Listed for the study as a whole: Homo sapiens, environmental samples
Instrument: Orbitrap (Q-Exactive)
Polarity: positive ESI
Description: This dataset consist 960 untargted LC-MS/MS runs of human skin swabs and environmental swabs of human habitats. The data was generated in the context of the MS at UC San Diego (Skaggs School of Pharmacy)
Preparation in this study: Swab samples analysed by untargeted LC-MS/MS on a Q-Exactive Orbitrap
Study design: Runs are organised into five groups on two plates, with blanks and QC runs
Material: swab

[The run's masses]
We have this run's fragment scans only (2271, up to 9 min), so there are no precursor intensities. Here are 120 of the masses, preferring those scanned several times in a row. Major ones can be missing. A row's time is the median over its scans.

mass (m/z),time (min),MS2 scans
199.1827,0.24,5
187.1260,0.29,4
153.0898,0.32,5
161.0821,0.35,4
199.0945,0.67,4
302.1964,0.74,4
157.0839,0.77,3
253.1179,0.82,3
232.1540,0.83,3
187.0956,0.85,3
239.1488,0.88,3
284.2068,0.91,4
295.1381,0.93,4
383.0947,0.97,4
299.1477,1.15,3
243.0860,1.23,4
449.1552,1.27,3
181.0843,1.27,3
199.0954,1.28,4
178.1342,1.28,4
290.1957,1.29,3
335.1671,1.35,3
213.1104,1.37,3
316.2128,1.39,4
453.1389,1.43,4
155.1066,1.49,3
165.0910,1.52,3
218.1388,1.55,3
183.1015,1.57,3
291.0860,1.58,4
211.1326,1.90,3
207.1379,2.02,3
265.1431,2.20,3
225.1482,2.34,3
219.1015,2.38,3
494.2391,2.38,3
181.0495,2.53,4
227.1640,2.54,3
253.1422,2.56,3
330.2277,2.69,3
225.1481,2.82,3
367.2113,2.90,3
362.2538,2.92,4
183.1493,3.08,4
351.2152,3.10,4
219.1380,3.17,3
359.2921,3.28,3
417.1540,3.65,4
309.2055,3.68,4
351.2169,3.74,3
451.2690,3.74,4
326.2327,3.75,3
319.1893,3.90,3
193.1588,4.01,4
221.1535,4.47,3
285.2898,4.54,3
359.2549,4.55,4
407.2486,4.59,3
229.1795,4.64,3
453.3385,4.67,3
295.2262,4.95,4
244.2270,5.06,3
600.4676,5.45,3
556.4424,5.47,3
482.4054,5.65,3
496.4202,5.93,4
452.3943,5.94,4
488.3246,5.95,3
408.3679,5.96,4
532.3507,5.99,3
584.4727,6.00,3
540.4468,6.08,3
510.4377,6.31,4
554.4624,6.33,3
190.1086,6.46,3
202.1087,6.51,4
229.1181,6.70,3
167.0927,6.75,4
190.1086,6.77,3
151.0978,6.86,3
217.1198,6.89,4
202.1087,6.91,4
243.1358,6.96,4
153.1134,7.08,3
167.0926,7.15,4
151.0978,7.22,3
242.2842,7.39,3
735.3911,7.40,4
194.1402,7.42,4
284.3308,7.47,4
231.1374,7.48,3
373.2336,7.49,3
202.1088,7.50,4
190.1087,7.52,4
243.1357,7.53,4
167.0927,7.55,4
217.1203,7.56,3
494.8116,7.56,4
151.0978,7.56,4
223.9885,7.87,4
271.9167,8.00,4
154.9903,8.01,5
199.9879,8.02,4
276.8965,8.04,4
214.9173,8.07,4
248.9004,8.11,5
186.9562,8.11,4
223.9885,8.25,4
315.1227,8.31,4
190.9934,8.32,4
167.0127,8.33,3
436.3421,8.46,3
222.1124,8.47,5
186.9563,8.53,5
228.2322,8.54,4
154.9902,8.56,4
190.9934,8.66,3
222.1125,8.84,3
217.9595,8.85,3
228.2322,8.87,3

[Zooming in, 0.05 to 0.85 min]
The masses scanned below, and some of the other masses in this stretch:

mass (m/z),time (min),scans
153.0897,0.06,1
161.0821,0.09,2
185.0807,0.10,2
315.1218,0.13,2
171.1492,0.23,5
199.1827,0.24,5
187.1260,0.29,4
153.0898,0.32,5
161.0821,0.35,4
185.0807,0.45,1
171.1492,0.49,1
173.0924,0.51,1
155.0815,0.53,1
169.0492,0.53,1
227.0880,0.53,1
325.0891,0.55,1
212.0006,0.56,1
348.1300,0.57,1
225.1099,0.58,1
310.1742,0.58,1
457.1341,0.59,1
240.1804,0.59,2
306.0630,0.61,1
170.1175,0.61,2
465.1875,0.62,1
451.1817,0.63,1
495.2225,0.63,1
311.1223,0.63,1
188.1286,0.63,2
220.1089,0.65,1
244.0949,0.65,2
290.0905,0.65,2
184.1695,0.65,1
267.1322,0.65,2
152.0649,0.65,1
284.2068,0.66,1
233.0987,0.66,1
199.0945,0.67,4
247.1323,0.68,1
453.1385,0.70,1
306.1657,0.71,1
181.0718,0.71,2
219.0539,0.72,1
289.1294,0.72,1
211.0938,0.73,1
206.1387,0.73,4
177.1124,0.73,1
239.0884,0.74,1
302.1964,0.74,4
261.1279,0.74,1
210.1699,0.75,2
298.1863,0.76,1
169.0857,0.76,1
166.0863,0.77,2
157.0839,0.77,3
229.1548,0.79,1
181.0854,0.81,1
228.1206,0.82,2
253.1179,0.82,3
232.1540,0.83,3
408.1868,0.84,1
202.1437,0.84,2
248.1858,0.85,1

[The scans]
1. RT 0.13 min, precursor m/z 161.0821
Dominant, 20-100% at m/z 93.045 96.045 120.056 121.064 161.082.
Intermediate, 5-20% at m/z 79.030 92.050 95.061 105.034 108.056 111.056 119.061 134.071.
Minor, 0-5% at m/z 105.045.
Ion formula C8H9N4+; adduct and structure open.
Fragment ions: 79.030 = C4H3N2+ loss of C4H6N2 | 92.050 = C6H6N+ loss of C2H3N3 | 93.045 = C5H5N2+ loss of C3H4N2 | 95.061 = C5H7N2+ loss of C3H2N2 | 105.045 = C6H5N2+ loss of C2H4N2 | 108.056 = C5H6N3+ loss of C3H3N | 119.061 = C7H7N2+ loss of CH2N2 | 120.056 = C6H6N3+ loss of C2H3N | 121.064 = C6H7N3+• | 134.071 = C7H8N3+ loss of HCN | 161.082 = precursor

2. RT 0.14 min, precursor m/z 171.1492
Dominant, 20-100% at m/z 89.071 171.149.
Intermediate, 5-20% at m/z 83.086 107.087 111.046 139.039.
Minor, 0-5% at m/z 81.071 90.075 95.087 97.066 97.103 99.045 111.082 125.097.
Likely formula C9H18N2O ([M+H]+, ion C9H19N2O+).
Fragment ions: 83.086 = C6H11+ loss of C3H8N2O | 89.071 = C3H9N2O+ loss of C6H10 | 171.149 = precursor
Chance of each structure for C9H18N2O [M+H]+: 3-Cyclohexyl-1,1-dimethylurea, CN(C)C(=O)NC1CCCCC1 0.25 | 1-Cyclohexyl-3-ethylurea, CCNC(=O)NC1CCCCC1 0.05 | something else 0.70

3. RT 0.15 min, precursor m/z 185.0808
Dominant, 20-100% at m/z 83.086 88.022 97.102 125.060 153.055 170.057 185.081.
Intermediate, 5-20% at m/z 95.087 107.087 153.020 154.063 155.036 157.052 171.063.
Likely formula C9H12O4 ([M+H]+, ion C9H13O4+).
Fragment ions: 83.086 = C6H11+ loss of C3H2O4 | 97.102 = C7H13+ loss of C2O4 | 107.087 = C8H11+ loss of CH2O4 | 125.060 = C7H9O2+ loss of C2H4O2 | 153.055 = C8H9O3+ loss of CH4O | 154.063 = C8H10O3+• | 170.057 = C8H10O4+• | 185.081 = precursor

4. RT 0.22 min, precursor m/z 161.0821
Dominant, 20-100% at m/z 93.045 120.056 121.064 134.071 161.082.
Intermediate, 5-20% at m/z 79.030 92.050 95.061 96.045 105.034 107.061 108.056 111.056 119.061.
Ion formula C8H9N4+; adduct and structure open.
Fragment ions: 92.050 = C6H6N+ loss of C2H3N3 | 93.045 = C5H5N2+ loss of C3H4N2 | 95.061 = C5H7N2+ loss of C3H2N2 | 107.061 = C6H7N2+ loss of C2H2N2 | 108.056 = C5H6N3+ loss of C3H3N | 119.061 = C7H7N2+ loss of CH2N2 | 120.056 = C6H6N3+ loss of C2H3N | 121.064 = C6H7N3+• | 134.071 = C7H8N3+ loss of HCN | 161.082 = precursor

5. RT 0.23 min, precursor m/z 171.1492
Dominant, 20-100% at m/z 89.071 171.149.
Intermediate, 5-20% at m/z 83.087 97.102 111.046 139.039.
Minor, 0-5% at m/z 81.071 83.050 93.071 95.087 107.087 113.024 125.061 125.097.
Likely formula C9H18N2O ([M+H]+, ion C9H19N2O+).
Fragment ions: 89.071 = C3H9N2O+ loss of C6H10 | 171.149 = precursor
Chance of each structure for C9H18N2O [M+H]+: 3-Cyclohexyl-1,1-dimethylurea, CN(C)C(=O)NC1CCCCC1 0.25 | 1-Cyclohexyl-3-ethylurea, CCNC(=O)NC1CCCCC1 0.05 | something else 0.70

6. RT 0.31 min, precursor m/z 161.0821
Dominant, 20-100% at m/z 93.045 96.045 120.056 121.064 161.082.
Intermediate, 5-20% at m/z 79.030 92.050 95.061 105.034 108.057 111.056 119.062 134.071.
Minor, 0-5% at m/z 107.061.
Ion formula C8H9N4+; adduct and structure open.
Fragment ions: 92.050 = C6H6N+ loss of C2H3N3 | 93.045 = C5H5N2+ loss of C3H4N2 | 95.061 = C5H7N2+ loss of C3H2N2 | 107.061 = C6H7N2+ loss of C2H2N2 | 120.056 = C6H6N3+ loss of C2H3N | 121.064 = C6H7N3+• | 134.071 = C7H8N3+ loss of HCN | 161.082 = precursor

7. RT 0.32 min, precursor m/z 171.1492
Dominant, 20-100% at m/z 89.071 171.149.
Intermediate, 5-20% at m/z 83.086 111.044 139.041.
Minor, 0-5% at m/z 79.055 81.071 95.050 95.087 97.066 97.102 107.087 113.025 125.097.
Likely formula C9H18N2O ([M+H]+, ion C9H19N2O+).
Fragment ions: 83.086 = C6H11+ loss of C3H8N2O | 89.071 = C3H9N2O+ loss of C6H10 | 171.149 = precursor
Chance of each structure for C9H18N2O [M+H]+: 3-Cyclohexyl-1,1-dimethylurea, CN(C)C(=O)NC1CCCCC1 0.25 | 1-Cyclohexyl-3-ethylurea, CCNC(=O)NC1CCCCC1 0.05 | something else 0.70

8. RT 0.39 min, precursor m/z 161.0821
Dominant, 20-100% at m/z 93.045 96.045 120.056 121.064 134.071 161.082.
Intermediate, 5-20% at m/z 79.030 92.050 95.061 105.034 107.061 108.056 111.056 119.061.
Ion formula C8H9N4+; adduct and structure open.
Fragment ions: 79.030 = C4H3N2+ loss of C4H6N2 | 92.050 = C6H6N+ loss of C2H3N3 | 93.045 = C5H5N2+ loss of C3H4N2 | 95.061 = C5H7N2+ loss of C3H2N2 | 107.061 = C6H7N2+ loss of C2H2N2 | 108.056 = C5H6N3+ loss of C3H3N | 119.061 = C7H7N2+ loss of CH2N2 | 120.056 = C6H6N3+ loss of C2H3N | 121.064 = C6H7N3+• | 134.071 = C7H8N3+ loss of HCN | 161.082 = precursor

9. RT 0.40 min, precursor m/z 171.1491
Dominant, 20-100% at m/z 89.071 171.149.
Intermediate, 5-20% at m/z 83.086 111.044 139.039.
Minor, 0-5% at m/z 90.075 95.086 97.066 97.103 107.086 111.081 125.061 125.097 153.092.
Likely formula C9H18N2O ([M+H]+, ion C9H19N2O+).
Fragment ions: 83.086 = C6H11+ loss of C3H8N2O | 89.071 = C3H9N2O+ loss of C6H10 | 171.149 = precursor
Chance of each structure for C9H18N2O [M+H]+: 3-Cyclohexyl-1,1-dimethylurea, CN(C)C(=O)NC1CCCCC1 0.25 | 1-Cyclohexyl-3-ethylurea, CCNC(=O)NC1CCCCC1 0.05 | something else 0.70

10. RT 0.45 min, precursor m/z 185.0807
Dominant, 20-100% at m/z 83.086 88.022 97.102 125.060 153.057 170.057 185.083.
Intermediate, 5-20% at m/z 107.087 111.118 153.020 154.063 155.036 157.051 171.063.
Likely formula C9H12O4 ([M+H]+, ion C9H13O4+).
Fragment ions: 83.086 = C6H11+ loss of C3H2O4 | 97.102 = C7H13+ loss of C2O4 | 125.060 = C7H9O2+ loss of C2H4O2 | 154.063 = C8H10O3+• | 170.057 = C8H10O4+•

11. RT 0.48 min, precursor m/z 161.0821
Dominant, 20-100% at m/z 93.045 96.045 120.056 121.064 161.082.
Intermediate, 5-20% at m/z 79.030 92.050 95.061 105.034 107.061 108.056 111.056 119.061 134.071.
Ion formula C8H9N4+; adduct and structure open.
Fragment ions: 92.050 = C6H6N+ loss of C2H3N3 | 93.045 = C5H5N2+ loss of C3H4N2 | 95.061 = C5H7N2+ loss of C3H2N2 | 107.061 = C6H7N2+ loss of C2H2N2 | 108.056 = C5H6N3+ loss of C3H3N | 119.061 = C7H7N2+ loss of CH2N2 | 120.056 = C6H6N3+ loss of C2H3N | 121.064 = C6H7N3+• | 134.071 = C7H8N3+ loss of HCN | 161.082 = precursor

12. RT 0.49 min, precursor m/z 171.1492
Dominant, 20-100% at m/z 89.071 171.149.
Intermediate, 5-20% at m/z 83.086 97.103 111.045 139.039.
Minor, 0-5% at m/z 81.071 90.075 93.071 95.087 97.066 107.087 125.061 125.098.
Likely formula C9H18N2O ([M+H]+, ion C9H19N2O+).
Fragment ions: 83.086 = C6H11+ loss of C3H8N2O | 89.071 = C3H9N2O+ loss of C6H10 | 93.071 = C7H9+ | 171.149 = precursor
Chance of each structure for C9H18N2O [M+H]+: 3-Cyclohexyl-1,1-dimethylurea, CN(C)C(=O)NC1CCCCC1 0.25 | 1-Cyclohexyl-3-ethylurea, CCNC(=O)NC1CCCCC1 0.05 | something else 0.70

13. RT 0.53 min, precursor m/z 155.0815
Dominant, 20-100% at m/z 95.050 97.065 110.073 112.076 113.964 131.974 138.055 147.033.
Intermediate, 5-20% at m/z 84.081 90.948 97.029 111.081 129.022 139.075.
Likely formula C7H10N2O2 ([M+H]+, ion C7H11N2O2+).

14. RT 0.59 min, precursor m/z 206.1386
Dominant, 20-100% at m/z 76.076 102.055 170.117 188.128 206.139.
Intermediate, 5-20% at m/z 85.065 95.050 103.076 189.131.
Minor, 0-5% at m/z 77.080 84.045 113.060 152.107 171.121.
[M+H]+ of Dexpanthenol (C9H19NO4); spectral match. CC(C)(CO)C(O)C(=O)NCCCO.
Fragment ions: 76.076 = C3H10NO+ loss of C6H10O3 | 84.045 = C4H6NO+ | 85.065 = C5H9O+ loss of C4H11NO3 | 95.050 = C6H7O+ | 102.055 = C4H8NO2+ (piece *C(=O)NCCCO) | 103.076 = C5H11O2+ (piece *C(O)C(C)(C)CO) | 113.060 = C6H9O2+ | 152.107 = C9H14NO+ loss of 3 H2O | 170.117 = C9H16NO2+ loss of 2 H2O | 188.128 = C9H18NO3+ loss of H2O | 206.139 = precursor

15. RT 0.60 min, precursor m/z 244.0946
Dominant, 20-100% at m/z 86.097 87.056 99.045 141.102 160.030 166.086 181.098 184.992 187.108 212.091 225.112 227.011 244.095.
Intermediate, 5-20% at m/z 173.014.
Ion formula probably C9H19KNO4+. This ion alone may not settle the call.

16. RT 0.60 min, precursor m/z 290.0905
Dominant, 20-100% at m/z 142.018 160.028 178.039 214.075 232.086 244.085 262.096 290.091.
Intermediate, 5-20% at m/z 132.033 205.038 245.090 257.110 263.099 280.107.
Likely metal adduct ion.

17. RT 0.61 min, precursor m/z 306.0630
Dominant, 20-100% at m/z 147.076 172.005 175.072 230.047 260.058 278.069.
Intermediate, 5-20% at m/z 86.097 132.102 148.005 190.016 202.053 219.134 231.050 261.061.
Mass differences fit CO to 278.069, CH2O2 to 260.058. Low-mass fragments fit 132.102 C6H14NO2+, 86.097 C5H12N+. No confident formula. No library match.

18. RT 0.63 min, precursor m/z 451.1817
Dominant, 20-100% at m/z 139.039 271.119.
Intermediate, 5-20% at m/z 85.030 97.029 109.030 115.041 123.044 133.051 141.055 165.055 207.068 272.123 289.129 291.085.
Mass differences fit C6H12O6 to 271.119. Low-mass fragments fit 141.055 C7H9O3+, 139.039 C7H7O3+, 133.051 C6H5N4+, 123.044 C7H7O2+, 97.029 C5H5O2+. No confident formula. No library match.

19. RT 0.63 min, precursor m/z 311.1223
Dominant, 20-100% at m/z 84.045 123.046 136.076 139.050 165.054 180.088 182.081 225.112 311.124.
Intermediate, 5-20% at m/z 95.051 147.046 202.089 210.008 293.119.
Ion formula probably C14H19N2O6+. A better scan would help confirm this.
Fragment ions: 84.045 = C4H6NO+ | 136.076 = C8H10NO+ loss of C6H9NO5 | 139.050 = C6H7N2O2+ loss of C8H12O4 | 165.054 = C9H9O3+ loss of C5H10N2O3 | 182.081 = C9H12NO3+ loss of C5H7NO3 | 225.112 = C12H17O4+ loss of C2H2N2O2 | 311.124 = precursor
Chance of each structure for C14H18N2O6 [M+H]+: Glutamyltyrosine, NC(CCC(=O)NC(Cc1ccc(O)cc1)C(=O)O)C(=O)O 0.21 | something else 0.79

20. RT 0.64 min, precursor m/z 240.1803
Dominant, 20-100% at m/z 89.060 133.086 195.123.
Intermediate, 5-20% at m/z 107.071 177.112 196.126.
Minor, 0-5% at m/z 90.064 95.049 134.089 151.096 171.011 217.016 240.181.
Likely 3,6,9,12-Tetraoxatetradecan-1-ol, CCOCCOCCOCCOCCO (C10H22O5, [M+NH4]+).
Fragment ions: 89.060 = C4H9O2+ | 107.071 = C4H11O3+ (piece *OCCOCCO) | 151.096 = C6H15O4+ (piece *OCCOCCOCCO) | 177.112 = C8H17O4+ | 195.123 = C8H19O5+ loss of C2H7N | 240.181 = precursor
Chance of each structure for C10H22O5 [M+NH4]+: 3,6,9,12-Tetraoxatetradecan-1-ol, CCOCCOCCOCCOCCO 0.73 | something else 0.27

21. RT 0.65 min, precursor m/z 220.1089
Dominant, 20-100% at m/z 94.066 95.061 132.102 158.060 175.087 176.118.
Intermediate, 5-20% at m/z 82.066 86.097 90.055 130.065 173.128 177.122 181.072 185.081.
Likely formula C11H13N3O2 ([M+H]+, ion C11H14N3O2+).
Fragment ions: 82.066 = C5H8N+ loss of C6H6N2O2 | 90.055 = C3H8NO2+ loss of C8H6N2 | 94.066 = C6H8N+ loss of C5H6N2O2 | 95.061 = C5H7N2+ loss of C6H7NO2 | 130.065 = C9H8N+ loss of C2H6N2O2 | 158.060 = C10H8NO+ loss of CH6N2O | 175.087 = C10H11N2O+ loss of CH3NO | 176.118 = C10H14N3+ loss of CO2

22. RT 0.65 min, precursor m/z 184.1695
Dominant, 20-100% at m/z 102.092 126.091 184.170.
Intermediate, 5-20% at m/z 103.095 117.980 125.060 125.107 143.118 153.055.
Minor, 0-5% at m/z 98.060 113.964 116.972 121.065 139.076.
Likely formula C11H21NO ([M+H]+, ion C11H22NO+).
Fragment ions: 102.092 = C5H12NO+ loss of C6H10 | 126.091 = C7H12NO+ loss of C4H10 | 184.170 = precursor

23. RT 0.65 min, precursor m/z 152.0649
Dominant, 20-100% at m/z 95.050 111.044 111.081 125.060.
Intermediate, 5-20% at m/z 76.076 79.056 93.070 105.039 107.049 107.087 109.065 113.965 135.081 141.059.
Low-mass fragments fit 93.070 C7H9+. No confident formula. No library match.

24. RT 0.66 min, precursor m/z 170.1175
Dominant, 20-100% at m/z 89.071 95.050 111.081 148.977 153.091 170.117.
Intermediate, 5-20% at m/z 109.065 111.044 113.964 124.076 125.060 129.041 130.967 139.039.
Ion formula C9H16NO2+; adduct and structure open. Possibly formed in the source.
Fragment ions: 95.050 = C6H7O+ loss of C3H9NO | 109.065 = C7H9O+ loss of C2H7NO | 111.044 = C6H7O2+ loss of C3H9N | 111.081 = C7H11O+ loss of C2H5NO | 124.076 = C7H10NO+ loss of C2H6O | 125.060 = C7H9O2+ loss of C2H7N | 153.091 = C9H13O2+ loss of NH3 | 170.117 = precursor

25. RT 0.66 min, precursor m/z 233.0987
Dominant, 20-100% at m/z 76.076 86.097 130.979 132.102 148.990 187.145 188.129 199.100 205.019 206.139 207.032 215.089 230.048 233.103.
Mass differences fit H2O to 215.089. No confident formula. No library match.

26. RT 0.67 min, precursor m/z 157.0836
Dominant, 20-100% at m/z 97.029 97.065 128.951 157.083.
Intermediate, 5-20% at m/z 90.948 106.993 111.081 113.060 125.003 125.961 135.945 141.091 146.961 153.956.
Ion formula probably C6H14NaO3+. The call may need more than this one scan.

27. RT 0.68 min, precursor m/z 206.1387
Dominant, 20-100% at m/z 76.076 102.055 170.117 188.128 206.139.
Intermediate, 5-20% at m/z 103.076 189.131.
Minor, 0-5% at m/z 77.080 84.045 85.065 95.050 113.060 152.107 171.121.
Level 2: Dexpanthenol | C9H19NO4 | [M+H]+ | CC(C)(CO)C(O)C(=O)NCCCO Isomers are not excluded.
Fragment ions: 76.076 = C3H10NO+ loss of C6H10O3 | 84.045 = C4H6NO+ | 85.065 = C5H9O+ loss of C4H11NO3 | 95.050 = C6H7O+ | 102.055 = C4H8NO2+ (piece *C(=O)NCCCO) | 103.076 = C5H11O2+ (piece *C(O)C(C)(C)CO) | 113.060 = C6H9O2+ | 152.107 = C9H14NO+ loss of 3 H2O | 170.117 = C9H16NO2+ loss of 2 H2O | 188.128 = C9H18NO3+ loss of H2O | 206.139 = precursor

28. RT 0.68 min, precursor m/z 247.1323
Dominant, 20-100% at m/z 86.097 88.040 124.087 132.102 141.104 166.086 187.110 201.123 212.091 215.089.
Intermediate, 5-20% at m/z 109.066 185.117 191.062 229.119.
Mass differences fit C2H4O2 to 187.110. Low-mass fragments fit 124.087 C6H10N3+, 86.097 C5H12N+. Often a marker: 86.097 (leucine or isoleucine immonium); isomers are possible. No confident formula. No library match.

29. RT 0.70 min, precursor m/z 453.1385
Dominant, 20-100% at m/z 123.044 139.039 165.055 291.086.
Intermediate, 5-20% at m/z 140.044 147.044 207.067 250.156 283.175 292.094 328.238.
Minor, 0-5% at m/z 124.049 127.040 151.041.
Likely formula C21H24O11 ([M+H]+, ion C21H25O11+). Class: Flavonoids.
Fragment ions: 123.044 = C7H7O2+ | 139.039 = C7H7O3+ | 147.044 = C9H7O2+ | 165.055 = C9H9O3+ | 291.086 = C15H15O6+ loss of C6H10O5
Chance of each structure for C21H24O11 [M+H]+: Catechin 7-O-glucopyranoside, OCC1OC(Oc2cc(O)c3c(c2)OC(c2ccc(O)c(O)c2)C(O)C3)C(O)C(O)C1O 0.50 | Catechin-5-O-glucoside, OCC1OC(Oc2cc(O)cc3c2CC(O)C(c2ccc(O)c(O)c2)O3)C(O)C(O)C1O 0.17 | Catechin 4'-O-glucopyranoside, OCC1OC(Oc2ccc(C3Oc4cc(O)cc(O)c4CC3O)cc2O)C(O)C(O)C1O 0.07 | Catechin 3'-glucoside, OCC1OC(Oc2cc(C3Oc4cc(O)cc(O)c4CC3O)ccc2O)C(O)C(O)C1O 0.05 | something else 0.21

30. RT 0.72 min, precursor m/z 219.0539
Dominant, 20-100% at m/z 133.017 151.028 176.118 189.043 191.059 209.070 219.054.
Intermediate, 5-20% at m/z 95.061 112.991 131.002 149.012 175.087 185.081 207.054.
Likely iron adduct ion: FeC5H15N4O2+. A better scan would help confirm this.

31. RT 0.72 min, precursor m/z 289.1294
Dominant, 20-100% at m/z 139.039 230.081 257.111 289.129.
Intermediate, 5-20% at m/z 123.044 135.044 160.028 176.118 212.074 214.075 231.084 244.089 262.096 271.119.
Likely formula C14H16N4O3 ([M+H]+, ion C14H17N4O3+). A better scan would help confirm this.
Fragment ions: 123.044 = C7H7O2+ loss of C7H10N4O | 135.044 = C8H7O2+ loss of C6H10N4O | 139.039 = C7H7O3+ loss of C7H10N4 | 176.118 = C10H14N3+ loss of C4H3NO3 | 230.081 = C13H12NO3+ loss of CH5N3 | 271.119 = C14H15N4O2+ loss of H2O | 289.129 = precursor

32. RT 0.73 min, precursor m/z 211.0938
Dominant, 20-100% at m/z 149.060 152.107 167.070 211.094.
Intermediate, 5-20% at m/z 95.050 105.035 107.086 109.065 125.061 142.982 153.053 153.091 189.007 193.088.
Ion formula probably C9H16NaO4+. A better scan would help confirm this.

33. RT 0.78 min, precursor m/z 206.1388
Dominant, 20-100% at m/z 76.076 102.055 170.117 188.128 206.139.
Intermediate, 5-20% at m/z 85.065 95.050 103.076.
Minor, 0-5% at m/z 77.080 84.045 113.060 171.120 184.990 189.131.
[M+H]+, C9H19NO4, CC(C)(CO)C(O)C(=O)NCCCO, Dexpanthenol [level 2] Isomers are not excluded.
Fragment ions: 76.076 = C3H10NO+ loss of C6H10O3 | 84.045 = C4H6NO+ | 85.065 = C5H9O+ loss of C4H11NO3 | 95.050 = C6H7O+ | 102.055 = C4H8NO2+ (piece *C(=O)NCCCO) | 103.076 = C5H11O2+ (piece *C(O)C(C)(C)CO) | 113.060 = C6H9O2+ | 170.117 = C9H16NO2+ loss of 2 H2O | 188.128 = C9H18NO3+ loss of H2O | 206.139 = precursor

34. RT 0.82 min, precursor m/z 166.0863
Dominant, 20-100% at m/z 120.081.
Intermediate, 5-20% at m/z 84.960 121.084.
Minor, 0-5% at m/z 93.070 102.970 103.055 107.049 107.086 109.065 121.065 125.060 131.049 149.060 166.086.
Tentative: Phenylalanine (C9H11NO2, [M+H]+), NC(Cc1ccccc1)C(=O)O, or a close isomer.
Fragment ions: 93.070 = C7H9+ loss of C2H3NO2 | 103.055 = C8H7+ loss of CH5NO2 | 107.049 = C7H7O+ loss of C2H5NO | 120.081 = C8H10N+ loss of CH2O2 | 131.049 = C9H7O+ loss of H2O + NH3 | 149.060 = C9H9O2+ loss of NH3 | 166.086 = precursor

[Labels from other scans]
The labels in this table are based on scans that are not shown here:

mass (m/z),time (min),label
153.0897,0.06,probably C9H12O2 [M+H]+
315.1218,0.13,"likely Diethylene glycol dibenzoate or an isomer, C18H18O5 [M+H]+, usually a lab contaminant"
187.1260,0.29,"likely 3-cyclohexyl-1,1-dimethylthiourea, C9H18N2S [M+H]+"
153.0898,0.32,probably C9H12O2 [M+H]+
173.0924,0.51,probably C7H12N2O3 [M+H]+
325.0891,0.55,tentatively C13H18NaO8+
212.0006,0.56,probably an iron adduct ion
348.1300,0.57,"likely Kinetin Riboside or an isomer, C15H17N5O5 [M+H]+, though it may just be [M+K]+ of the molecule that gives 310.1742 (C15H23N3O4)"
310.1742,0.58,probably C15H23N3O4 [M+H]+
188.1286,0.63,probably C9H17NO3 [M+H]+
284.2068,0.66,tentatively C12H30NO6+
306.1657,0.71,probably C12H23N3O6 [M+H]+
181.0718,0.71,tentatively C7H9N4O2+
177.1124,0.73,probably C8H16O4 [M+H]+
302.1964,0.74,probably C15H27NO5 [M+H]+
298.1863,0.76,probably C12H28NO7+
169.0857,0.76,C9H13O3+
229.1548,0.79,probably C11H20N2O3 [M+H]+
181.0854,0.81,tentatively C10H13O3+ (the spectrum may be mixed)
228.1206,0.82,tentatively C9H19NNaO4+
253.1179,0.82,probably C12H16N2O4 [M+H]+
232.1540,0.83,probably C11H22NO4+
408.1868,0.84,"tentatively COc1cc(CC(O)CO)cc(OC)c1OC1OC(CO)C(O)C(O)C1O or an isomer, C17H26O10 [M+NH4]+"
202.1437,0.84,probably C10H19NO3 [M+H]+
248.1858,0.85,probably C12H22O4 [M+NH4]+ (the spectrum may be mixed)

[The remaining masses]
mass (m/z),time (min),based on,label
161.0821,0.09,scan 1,C8H9N4+
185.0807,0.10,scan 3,probably C9H12O4 [M+H]+
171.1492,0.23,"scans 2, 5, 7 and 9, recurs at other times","probably C9H18N2O [M+H]+ (perhaps background, or a peak's tail)"
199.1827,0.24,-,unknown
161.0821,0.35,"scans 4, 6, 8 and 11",C8H9N4+
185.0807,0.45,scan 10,probably C9H12O4 [M+H]+
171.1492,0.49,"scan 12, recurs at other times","probably C9H18N2O [M+H]+ (perhaps background, or a peak's tail)"
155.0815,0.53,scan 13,probably C7H10N2O2 [M+H]+
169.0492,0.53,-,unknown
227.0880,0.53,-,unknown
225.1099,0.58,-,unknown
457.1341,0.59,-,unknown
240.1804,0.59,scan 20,"likely 3,6,9,12-Tetraoxatetradecan-1-ol, C10H22O5 [M+NH4]+, usually a lab contaminant"
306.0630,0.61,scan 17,unknown
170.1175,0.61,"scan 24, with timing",probably [M+H-H2O]+ of the molecule that gives 188.1286 (C9H17NO3)
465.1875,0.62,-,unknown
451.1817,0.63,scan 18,unknown
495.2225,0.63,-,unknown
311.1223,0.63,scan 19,tentatively C14H19N2O6+
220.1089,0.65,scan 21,probably C11H13N3O2 [M+H]+
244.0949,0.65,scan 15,tentatively C9H19KNO4+
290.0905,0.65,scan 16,probably a metal adduct ion
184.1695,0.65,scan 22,probably C11H21NO [M+H]+
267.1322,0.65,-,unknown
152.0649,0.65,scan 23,unknown
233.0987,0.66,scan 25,unknown
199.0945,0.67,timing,probably [M+Na]+ of the molecule that gives 177.1124 (C8H16O4)
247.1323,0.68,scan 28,unknown
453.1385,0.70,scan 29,probably C21H24O11 [M+H]+
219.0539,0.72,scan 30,probably an iron adduct ion
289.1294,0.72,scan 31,probably C14H16N4O3 [M+H]+
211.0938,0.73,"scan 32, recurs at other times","tentatively C9H16NaO4+ (perhaps background, or a peak's tail)"
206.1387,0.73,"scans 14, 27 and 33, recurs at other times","putatively Dexpanthenol, C9H19NO4 [M+H]+ (perhaps background, or a peak's tail)"
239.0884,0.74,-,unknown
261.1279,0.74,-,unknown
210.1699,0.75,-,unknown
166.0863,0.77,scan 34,"tentatively Phenylalanine or an isomer, C9H11NO2 [M+H]+"
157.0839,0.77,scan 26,tentatively C6H14NaO3+

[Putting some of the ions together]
- At 0.63 min, 2 masses probably come from one molecule, C9H17NO3: 188.1286 [M+H]+ and 170.1175 [M+H-H2O]+.
- At 0.73 min, 2 masses probably come from one molecule, C8H16O4: 177.1124 [M+H]+ and 199.0945 [M+Na]+.